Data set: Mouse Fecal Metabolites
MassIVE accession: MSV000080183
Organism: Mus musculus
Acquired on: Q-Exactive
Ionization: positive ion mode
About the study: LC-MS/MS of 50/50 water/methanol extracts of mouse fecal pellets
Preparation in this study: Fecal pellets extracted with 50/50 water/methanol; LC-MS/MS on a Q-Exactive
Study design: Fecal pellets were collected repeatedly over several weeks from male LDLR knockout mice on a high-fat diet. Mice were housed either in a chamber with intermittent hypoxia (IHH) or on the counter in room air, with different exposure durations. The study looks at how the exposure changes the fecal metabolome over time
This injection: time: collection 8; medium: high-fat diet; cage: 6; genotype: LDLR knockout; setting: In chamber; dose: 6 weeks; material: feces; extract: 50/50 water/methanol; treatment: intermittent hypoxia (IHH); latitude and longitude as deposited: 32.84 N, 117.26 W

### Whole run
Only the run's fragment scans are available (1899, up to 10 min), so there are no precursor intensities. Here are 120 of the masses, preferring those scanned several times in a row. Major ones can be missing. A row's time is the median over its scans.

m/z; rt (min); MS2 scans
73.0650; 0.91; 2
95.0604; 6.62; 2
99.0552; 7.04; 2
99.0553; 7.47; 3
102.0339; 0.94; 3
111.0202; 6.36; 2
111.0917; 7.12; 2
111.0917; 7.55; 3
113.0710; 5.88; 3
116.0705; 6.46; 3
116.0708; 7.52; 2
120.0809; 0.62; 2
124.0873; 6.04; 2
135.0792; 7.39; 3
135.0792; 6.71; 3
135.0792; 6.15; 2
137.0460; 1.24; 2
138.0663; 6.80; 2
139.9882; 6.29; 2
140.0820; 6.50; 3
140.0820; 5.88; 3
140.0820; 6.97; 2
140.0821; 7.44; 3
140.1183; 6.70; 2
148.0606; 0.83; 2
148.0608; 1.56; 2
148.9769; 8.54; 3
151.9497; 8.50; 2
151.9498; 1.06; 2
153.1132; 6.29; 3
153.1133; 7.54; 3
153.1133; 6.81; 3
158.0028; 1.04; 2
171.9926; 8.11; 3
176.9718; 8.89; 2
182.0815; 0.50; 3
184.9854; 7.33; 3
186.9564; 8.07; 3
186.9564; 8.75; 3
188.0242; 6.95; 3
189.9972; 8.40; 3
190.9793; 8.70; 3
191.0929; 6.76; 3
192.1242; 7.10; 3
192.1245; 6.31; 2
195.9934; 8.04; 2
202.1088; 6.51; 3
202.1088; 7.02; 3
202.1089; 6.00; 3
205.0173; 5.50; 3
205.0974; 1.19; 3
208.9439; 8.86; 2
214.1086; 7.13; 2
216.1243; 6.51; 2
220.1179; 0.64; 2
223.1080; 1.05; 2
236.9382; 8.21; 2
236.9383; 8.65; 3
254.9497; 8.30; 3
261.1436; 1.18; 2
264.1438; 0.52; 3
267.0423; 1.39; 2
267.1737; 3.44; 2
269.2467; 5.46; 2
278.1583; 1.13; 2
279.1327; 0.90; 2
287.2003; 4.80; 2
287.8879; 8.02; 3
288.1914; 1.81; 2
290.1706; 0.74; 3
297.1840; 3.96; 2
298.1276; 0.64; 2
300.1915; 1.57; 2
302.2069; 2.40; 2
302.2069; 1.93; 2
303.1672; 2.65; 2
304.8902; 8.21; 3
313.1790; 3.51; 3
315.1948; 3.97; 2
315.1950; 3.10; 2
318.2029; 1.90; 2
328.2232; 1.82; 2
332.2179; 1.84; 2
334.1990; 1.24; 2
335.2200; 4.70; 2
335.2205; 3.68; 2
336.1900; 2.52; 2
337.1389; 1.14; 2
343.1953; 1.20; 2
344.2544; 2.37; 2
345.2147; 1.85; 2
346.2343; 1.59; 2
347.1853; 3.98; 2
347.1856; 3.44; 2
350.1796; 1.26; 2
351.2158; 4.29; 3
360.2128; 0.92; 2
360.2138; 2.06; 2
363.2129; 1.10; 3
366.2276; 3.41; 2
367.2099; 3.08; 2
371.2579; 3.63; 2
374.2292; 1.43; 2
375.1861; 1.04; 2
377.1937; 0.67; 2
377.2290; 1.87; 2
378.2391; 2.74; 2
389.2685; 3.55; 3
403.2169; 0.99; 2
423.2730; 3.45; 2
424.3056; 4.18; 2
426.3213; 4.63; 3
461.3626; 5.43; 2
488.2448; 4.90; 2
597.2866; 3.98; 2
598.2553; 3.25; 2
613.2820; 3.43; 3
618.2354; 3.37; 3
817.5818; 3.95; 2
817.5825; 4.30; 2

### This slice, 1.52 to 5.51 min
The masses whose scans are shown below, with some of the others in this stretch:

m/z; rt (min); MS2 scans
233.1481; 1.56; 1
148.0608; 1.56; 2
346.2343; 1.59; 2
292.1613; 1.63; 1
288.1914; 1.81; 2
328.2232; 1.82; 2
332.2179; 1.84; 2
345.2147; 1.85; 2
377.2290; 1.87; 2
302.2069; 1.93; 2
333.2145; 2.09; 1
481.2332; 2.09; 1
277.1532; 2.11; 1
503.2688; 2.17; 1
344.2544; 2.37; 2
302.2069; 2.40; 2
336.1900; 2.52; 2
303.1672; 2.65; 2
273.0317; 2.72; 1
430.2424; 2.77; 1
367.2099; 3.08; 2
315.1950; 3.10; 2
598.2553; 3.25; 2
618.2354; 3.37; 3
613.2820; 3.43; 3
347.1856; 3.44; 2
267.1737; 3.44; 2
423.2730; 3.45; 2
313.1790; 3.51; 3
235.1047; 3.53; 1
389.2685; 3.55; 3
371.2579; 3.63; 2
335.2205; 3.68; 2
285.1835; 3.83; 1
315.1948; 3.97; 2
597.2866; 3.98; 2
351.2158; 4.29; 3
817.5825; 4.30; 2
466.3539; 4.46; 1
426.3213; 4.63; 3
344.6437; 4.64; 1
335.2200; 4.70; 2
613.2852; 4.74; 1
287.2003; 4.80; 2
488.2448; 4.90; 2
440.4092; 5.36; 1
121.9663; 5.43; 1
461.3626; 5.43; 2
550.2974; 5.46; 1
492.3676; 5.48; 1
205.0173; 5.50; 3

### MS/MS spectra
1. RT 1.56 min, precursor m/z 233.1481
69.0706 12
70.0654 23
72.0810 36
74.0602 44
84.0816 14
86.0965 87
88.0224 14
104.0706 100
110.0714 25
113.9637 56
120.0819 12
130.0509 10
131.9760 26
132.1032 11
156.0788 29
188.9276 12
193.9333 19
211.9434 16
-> C10H21N2O4+; most likely C10H20N2O4 as [M+H]+. No structure assigned. Estimated probability 0.96. Likely class: Carboxylic acids and derivatives.
Annotated peaks: m/z 130.0509 C5H8NO3+ (loss of C5H13NO); m/z 104.0706 C4H10NO2+ (loss of C6H11NO2); m/z 86.0965 C5H12N+ (loss of C5H9NO4); m/z 84.0816 C5H10N+ (loss of C5H11NO4); m/z 74.0602 C3H8NO+ (loss of C7H13NO3); m/z 72.0810 C4H10N+ (loss of C6H11NO4); m/z 70.0654 C4H8N+ (loss of C6H13NO4); m/z 69.0706 C5H9+ (loss of C5H12N2O4)

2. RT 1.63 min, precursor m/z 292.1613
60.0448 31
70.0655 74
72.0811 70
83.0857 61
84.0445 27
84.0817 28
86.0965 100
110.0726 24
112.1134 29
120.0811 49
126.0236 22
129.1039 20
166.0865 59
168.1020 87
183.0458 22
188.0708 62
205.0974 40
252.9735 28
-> Fragments with one fitting formula: 86.0965 C5H12N+, 84.0817 C5H10N+, 84.0445 C4H6NO+, 83.0857 C6H11+, 72.0811 C4H10N+, 70.0655 C4H8N+, 60.0448 C2H6NO+. Possible markers: 86.0965 (leucine or isoleucine immonium), 84.0817 (lysine or pipecolate immonium), 84.0445 (glutamate or glutamine fragment). No formula scored well. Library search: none.

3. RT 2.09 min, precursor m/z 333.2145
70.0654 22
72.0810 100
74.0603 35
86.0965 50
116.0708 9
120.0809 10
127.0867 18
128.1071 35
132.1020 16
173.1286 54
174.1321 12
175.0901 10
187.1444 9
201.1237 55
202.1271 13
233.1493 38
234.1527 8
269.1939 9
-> Fragments with one fitting formula: 120.0809 C8H10N+, 116.0708 C5H10NO2+, 86.0965 C5H12N+, 74.0603 C3H8NO+, 72.0810 C4H10N+, 70.0654 C4H8N+. Possible markers: 86.0965 (leucine or isoleucine immonium), 70.0654 (proline immonium). Formula candidates: C14H29N4O5+, score 0.33. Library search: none.

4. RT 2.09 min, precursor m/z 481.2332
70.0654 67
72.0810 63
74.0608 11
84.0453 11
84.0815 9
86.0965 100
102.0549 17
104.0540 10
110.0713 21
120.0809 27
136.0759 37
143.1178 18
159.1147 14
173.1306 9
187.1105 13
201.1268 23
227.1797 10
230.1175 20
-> Fragments with one fitting formula: 120.0809 C8H10N+, 102.0549 C4H8NO2+, 86.0965 C5H12N+, 84.0815 C5H10N+, 84.0453 C4H6NO+, 74.0608 C3H8NO+, 72.0810 C4H10N+, 70.0654 C4H8N+. Possible markers: 120.0809 (phenylalanine immonium), 86.0965 (leucine or isoleucine immonium), 70.0654 (proline immonium). No formula scored well. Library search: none.

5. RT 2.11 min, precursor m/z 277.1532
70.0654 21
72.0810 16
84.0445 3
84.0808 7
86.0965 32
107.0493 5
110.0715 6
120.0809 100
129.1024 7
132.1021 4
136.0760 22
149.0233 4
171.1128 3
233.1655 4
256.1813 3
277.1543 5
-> [M+H]+ of C15H20N2O3; probably Cyclo(Tyr-Leu), CC(C)CC1NC(=O)C(Cc2ccc(O)cc2)NC1=O or a near isomer. Estimated probability 0.76. Likely class: Carboxylic acids and derivatives.
Annotated peaks: m/z 277.1543 C15H21N2O3+ precursor; m/z 136.0760 C8H10NO+ (loss of C7H11NO2); m/z 132.1021 C6H14NO2+ (loss of C9H7NO); m/z 129.1024 C6H13N2O+ (loss of C9H8O2); m/z 120.0809 C8H10N+ (loss of C7H11NO3); m/z 107.0493 C7H7O+ (loss of C8H14N2O2); m/z 86.0965 C5H12N+ (loss of C10H9NO3); m/z 84.0808 C5H10N+ (loss of C10H11NO3); m/z 72.0810 C4H10N+; m/z 70.0654 C4H8N+
Possible structures for C15H20N2O3 [M+H]+ (probability): Cyclo(Tyr-Leu), CC(C)CC1NC(=O)C(Cc2ccc(O)cc2)NC1=O: 0.42; CCC(C)C1NC(=O)C(Cc2ccc(O)cc2)NC1=O: 0.07; not listed: 0.51

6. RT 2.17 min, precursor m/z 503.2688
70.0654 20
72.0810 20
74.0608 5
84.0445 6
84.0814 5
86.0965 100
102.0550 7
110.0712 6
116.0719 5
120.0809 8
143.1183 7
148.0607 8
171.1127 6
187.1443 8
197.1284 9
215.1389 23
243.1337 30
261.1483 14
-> Tentative composition C22H39N4O9+. Estimated probability 0.74.
Annotated peaks: m/z 261.1483 C16H21O3+; m/z 243.1337 C11H19N2O4+; m/z 215.1389 C10H19N2O3+; m/z 197.1284 C10H17N2O2+; m/z 187.1443 C9H19N2O2+; m/z 171.1127 C8H15N2O2+; m/z 148.0607 C5H10NO4+; m/z 143.1183 C7H15N2O+; m/z 120.0809 C8H10N+; m/z 110.0712 C5H8N3+; m/z 102.0550 C4H8NO2+; m/z 86.0965 C5H12N+; m/z 84.0814 C5H10N+; m/z 84.0445 C4H6NO+; m/z 74.0608 C3H8NO+; m/z 72.0810 C4H10N+; m/z 70.0654 C4H8N+

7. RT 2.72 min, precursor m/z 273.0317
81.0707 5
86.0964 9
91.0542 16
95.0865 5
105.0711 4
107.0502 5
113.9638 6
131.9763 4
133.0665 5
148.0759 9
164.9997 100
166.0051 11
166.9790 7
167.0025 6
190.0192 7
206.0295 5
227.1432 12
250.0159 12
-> Fragments with one fitting formula: 91.0542 C7H7+. Possible markers: 91.0542 (benzyl or tropylium). No formula scored well. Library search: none.

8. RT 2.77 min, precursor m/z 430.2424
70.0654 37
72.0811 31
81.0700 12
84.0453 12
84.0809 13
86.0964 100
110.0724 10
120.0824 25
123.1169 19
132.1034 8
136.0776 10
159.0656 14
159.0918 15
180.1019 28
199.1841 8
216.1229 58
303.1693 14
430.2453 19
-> Fragments with one fitting formula: 159.0918 C10H11N2+, 123.1169 C9H15+, 86.0964 C5H12N+, 84.0809 C5H10N+, 84.0453 C4H6NO+, 81.0700 C6H9+, 72.0811 C4H10N+, 70.0654 C4H8N+. Possible markers: 159.0918 (tryptophan immonium), 86.0964 (leucine or isoleucine immonium), 70.0654 (proline immonium). No formula scored well. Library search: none.

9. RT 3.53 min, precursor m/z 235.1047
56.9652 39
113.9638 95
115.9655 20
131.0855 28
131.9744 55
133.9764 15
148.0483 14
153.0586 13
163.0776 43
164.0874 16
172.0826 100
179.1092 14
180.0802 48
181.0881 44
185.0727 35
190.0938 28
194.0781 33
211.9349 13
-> No formula scored well. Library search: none.

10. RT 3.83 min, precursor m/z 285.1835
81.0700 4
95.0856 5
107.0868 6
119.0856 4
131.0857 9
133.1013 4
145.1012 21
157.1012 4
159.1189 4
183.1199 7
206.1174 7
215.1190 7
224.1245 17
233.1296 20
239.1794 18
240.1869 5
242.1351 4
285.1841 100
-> The ion is C19H25O2+.

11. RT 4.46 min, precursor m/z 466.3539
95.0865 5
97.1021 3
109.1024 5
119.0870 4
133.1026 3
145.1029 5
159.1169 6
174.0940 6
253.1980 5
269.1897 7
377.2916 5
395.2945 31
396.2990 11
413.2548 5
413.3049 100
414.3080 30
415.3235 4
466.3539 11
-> C27H48NO5+; most likely C27H44O5 as [M+NH4]+. No structure assigned. This scan alone may not settle the call. Estimated probability 0.85.
Annotated peaks: m/z 466.3539 C27H48NO5+ precursor; m/z 413.3049 C27H41O3+ (loss of 2 H2O + NH3); m/z 395.2945 C27H39O2+; m/z 159.1169 C12H15+; m/z 95.0865 C7H11+
Possible structures for C27H44O5 [M+NH4]+ (probability): CC(=CCCC(C)C1CCC2C3C(O)CC4CC(O)CCC4(C)C3CC(O)C12C)C(=O)O: 0.28; C=CCC1C(O)C2C(CC(O)C3(C)C(C(C)CCC(=O)O)CCC23)C2(C)CCC(O)CC12: 0.07; not listed: 0.65

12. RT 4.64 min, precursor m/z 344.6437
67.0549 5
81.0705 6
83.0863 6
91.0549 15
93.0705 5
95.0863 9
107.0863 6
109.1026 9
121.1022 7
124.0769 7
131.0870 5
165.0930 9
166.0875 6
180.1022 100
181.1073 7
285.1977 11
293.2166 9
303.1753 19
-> Fragments with one fitting formula: 121.1022 C9H13+, 107.0863 C8H11+, 95.0863 C7H11+, 93.0705 C7H9+, 91.0549 C7H7+, 83.0863 C6H11+, 81.0705 C6H9+, 67.0549 C5H7+. No formula scored well. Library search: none.

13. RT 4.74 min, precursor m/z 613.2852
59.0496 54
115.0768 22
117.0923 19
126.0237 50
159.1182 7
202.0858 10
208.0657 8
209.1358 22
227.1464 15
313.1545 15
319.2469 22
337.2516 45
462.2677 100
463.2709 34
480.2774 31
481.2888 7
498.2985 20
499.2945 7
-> Tentatively 3-Sulfocholyltaurine, CC(CCC(=O)NCCS(=O)(=O)O)C1CCC2C3C(O)CC4CC(OS(=O)(=O)O)CCC4(C)C3CC(O)C12C or a related isomer (C26H45NO10S2, [M+NH4]+). Estimated probability 0.51. Likely class: Steroids and steroid derivatives.
Annotated peaks: m/z 499.2945 C23H47O9S+ (loss of C3H2N2OS); m/z 462.2677 C22H40NO9+ (loss of C4H9NOS2); m/z 313.1545 C18H21N2O3+; m/z 227.1464 C13H23OS+; m/z 209.1358 C13H21S+; m/z 202.0858 C12H12NO2+; m/z 59.0496 C3H7O+
Possible structures for C26H45NO10S2 [M+NH4]+ (probability): 3-Sulfocholyltaurine, CC(CCC(=O)NCCS(=O)(=O)O)C1CCC2C3C(O)CC4CC(OS(=O)(=O)O)CCC4(C)C3CC(O)C12C: 0.10; CC(CCC(=O)NCCS(=O)(=O)O)C1CCC2C3C(OS(=O)(=O)O)CC4CC(O)CCC4(C)C3CC(O)C12C: 0.03; not listed: 0.87

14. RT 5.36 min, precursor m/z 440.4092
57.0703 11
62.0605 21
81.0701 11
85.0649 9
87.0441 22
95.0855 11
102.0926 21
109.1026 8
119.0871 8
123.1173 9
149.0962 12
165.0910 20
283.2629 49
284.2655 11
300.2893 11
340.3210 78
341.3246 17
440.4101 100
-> C27H54NO3+; most likely C27H53NO3 as [M+H]+. No structure assigned. Estimated probability 0.82.
Annotated peaks: m/z 440.4101 C27H54NO3+ precursor; m/z 340.3210 C21H42NO2+ (loss of C6H12O); m/z 300.2893 C18H38NO2+ (loss of C9H16O); m/z 283.2629 C18H35O2+ (loss of C9H19NO); m/z 165.0910 C10H13O2+; m/z 149.0962 C10H13O+; m/z 123.1173 C9H15+; m/z 95.0855 C7H11+; m/z 87.0441 C4H7O2+; m/z 85.0649 C5H9O+; m/z 81.0701 C6H9+; m/z 62.0605 C2H8NO+; m/z 57.0703 C4H9+
Possible structures for C27H53NO3 [M+H]+ (probability): CCCCCCCCCCCCCCCC(=O)OCCN1C(C)(C)CC(O)CC1(C)C (in silico): 0.13; not listed: 0.87

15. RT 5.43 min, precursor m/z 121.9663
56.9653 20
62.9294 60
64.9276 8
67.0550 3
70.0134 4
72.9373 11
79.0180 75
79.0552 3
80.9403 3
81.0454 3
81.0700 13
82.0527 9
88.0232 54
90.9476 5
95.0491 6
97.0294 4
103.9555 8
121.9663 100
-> Precursor loses H2O to 103.9555. No formula scored well. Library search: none.

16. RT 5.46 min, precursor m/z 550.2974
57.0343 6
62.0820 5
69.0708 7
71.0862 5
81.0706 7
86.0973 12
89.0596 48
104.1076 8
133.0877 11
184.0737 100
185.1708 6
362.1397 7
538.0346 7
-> Fragments with one fitting formula: 104.1076 C5H14NO+, 89.0596 C4H9O2+, 86.0973 C5H12N+, 81.0706 C6H9+, 71.0862 C5H11+, 69.0708 C5H9+, 57.0343 C3H5O+. Possible markers: 89.0596 (polyethylene glycol unit). No formula scored well. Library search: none.

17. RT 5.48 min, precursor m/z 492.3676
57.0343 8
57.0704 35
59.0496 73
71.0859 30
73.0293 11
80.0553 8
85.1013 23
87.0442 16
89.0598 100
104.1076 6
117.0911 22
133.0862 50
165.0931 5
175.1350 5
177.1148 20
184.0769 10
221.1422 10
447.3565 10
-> Fragments with one fitting formula: 133.0862 C6H13O3+, 104.1076 C5H14NO+, 89.0598 C4H9O2+, 87.0442 C4H7O2+, 85.1013 C6H13+, 73.0293 C3H5O2+, 71.0859 C5H11+, 59.0496 C3H7O+, 57.0704 C4H9+, 57.0343 C3H5O+. Possible markers: 133.0862 (polyethylene glycol unit), 89.0598 (polyethylene glycol unit). No formula scored well. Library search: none.

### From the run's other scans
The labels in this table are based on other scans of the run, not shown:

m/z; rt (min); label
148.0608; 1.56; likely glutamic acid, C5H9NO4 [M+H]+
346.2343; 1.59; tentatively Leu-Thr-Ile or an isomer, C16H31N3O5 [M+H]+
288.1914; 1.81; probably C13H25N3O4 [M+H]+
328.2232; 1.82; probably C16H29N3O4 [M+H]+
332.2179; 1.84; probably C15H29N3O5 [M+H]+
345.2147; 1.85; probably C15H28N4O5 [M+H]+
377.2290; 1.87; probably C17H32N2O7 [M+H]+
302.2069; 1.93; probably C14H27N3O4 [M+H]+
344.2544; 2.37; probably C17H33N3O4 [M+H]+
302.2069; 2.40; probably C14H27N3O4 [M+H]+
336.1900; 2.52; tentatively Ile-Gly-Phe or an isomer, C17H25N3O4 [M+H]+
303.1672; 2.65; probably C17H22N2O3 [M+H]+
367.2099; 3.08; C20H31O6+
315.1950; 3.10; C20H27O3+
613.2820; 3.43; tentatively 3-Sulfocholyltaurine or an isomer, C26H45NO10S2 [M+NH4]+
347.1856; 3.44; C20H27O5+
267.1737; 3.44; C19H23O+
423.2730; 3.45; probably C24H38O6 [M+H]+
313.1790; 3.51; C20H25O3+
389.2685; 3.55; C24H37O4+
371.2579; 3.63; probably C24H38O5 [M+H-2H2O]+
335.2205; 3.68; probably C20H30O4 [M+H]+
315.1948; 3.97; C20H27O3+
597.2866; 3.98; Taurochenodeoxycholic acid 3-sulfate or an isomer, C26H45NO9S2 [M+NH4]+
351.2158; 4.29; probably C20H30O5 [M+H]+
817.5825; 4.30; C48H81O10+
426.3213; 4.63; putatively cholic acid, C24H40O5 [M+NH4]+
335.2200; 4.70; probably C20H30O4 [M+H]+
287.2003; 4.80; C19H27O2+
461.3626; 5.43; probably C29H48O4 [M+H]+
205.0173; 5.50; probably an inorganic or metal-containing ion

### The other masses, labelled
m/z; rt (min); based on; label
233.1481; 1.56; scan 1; probably C10H20N2O4 [M+H]+
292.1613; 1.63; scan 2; not assigned
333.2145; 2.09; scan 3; not assigned
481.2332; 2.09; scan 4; not assigned
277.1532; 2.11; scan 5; likely Cyclo(Tyr-Leu) or an isomer, C15H20N2O3 [M+H]+
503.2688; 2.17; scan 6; tentatively C22H39N4O9+
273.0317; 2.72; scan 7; not assigned
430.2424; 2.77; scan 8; not assigned
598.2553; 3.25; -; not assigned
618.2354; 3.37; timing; probably [M+Na]+ of the molecule that gives 613.2820 (tentatively 3-Sulfocholyltaurine or an isomer)
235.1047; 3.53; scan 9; not assigned
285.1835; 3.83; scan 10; probably C19H25O2+
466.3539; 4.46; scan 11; probably C27H44O5 [M+NH4]+
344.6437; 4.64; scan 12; not assigned
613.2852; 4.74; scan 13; tentatively 3-Sulfocholyltaurine or an isomer, C26H45NO10S2 [M+NH4]+
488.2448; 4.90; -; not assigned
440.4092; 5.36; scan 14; probably C27H53NO3 [M+H]+
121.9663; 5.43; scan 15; not assigned
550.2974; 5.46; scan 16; not assigned
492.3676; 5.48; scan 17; not assigned

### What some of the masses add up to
- At 3.43 min, 2 masses probably come from one molecule, tentatively 3-Sulfocholyltaurine or an isomer (C26H45NO10S2): 613.2820 [M+NH4]+ and 618.2354 [M+Na]+.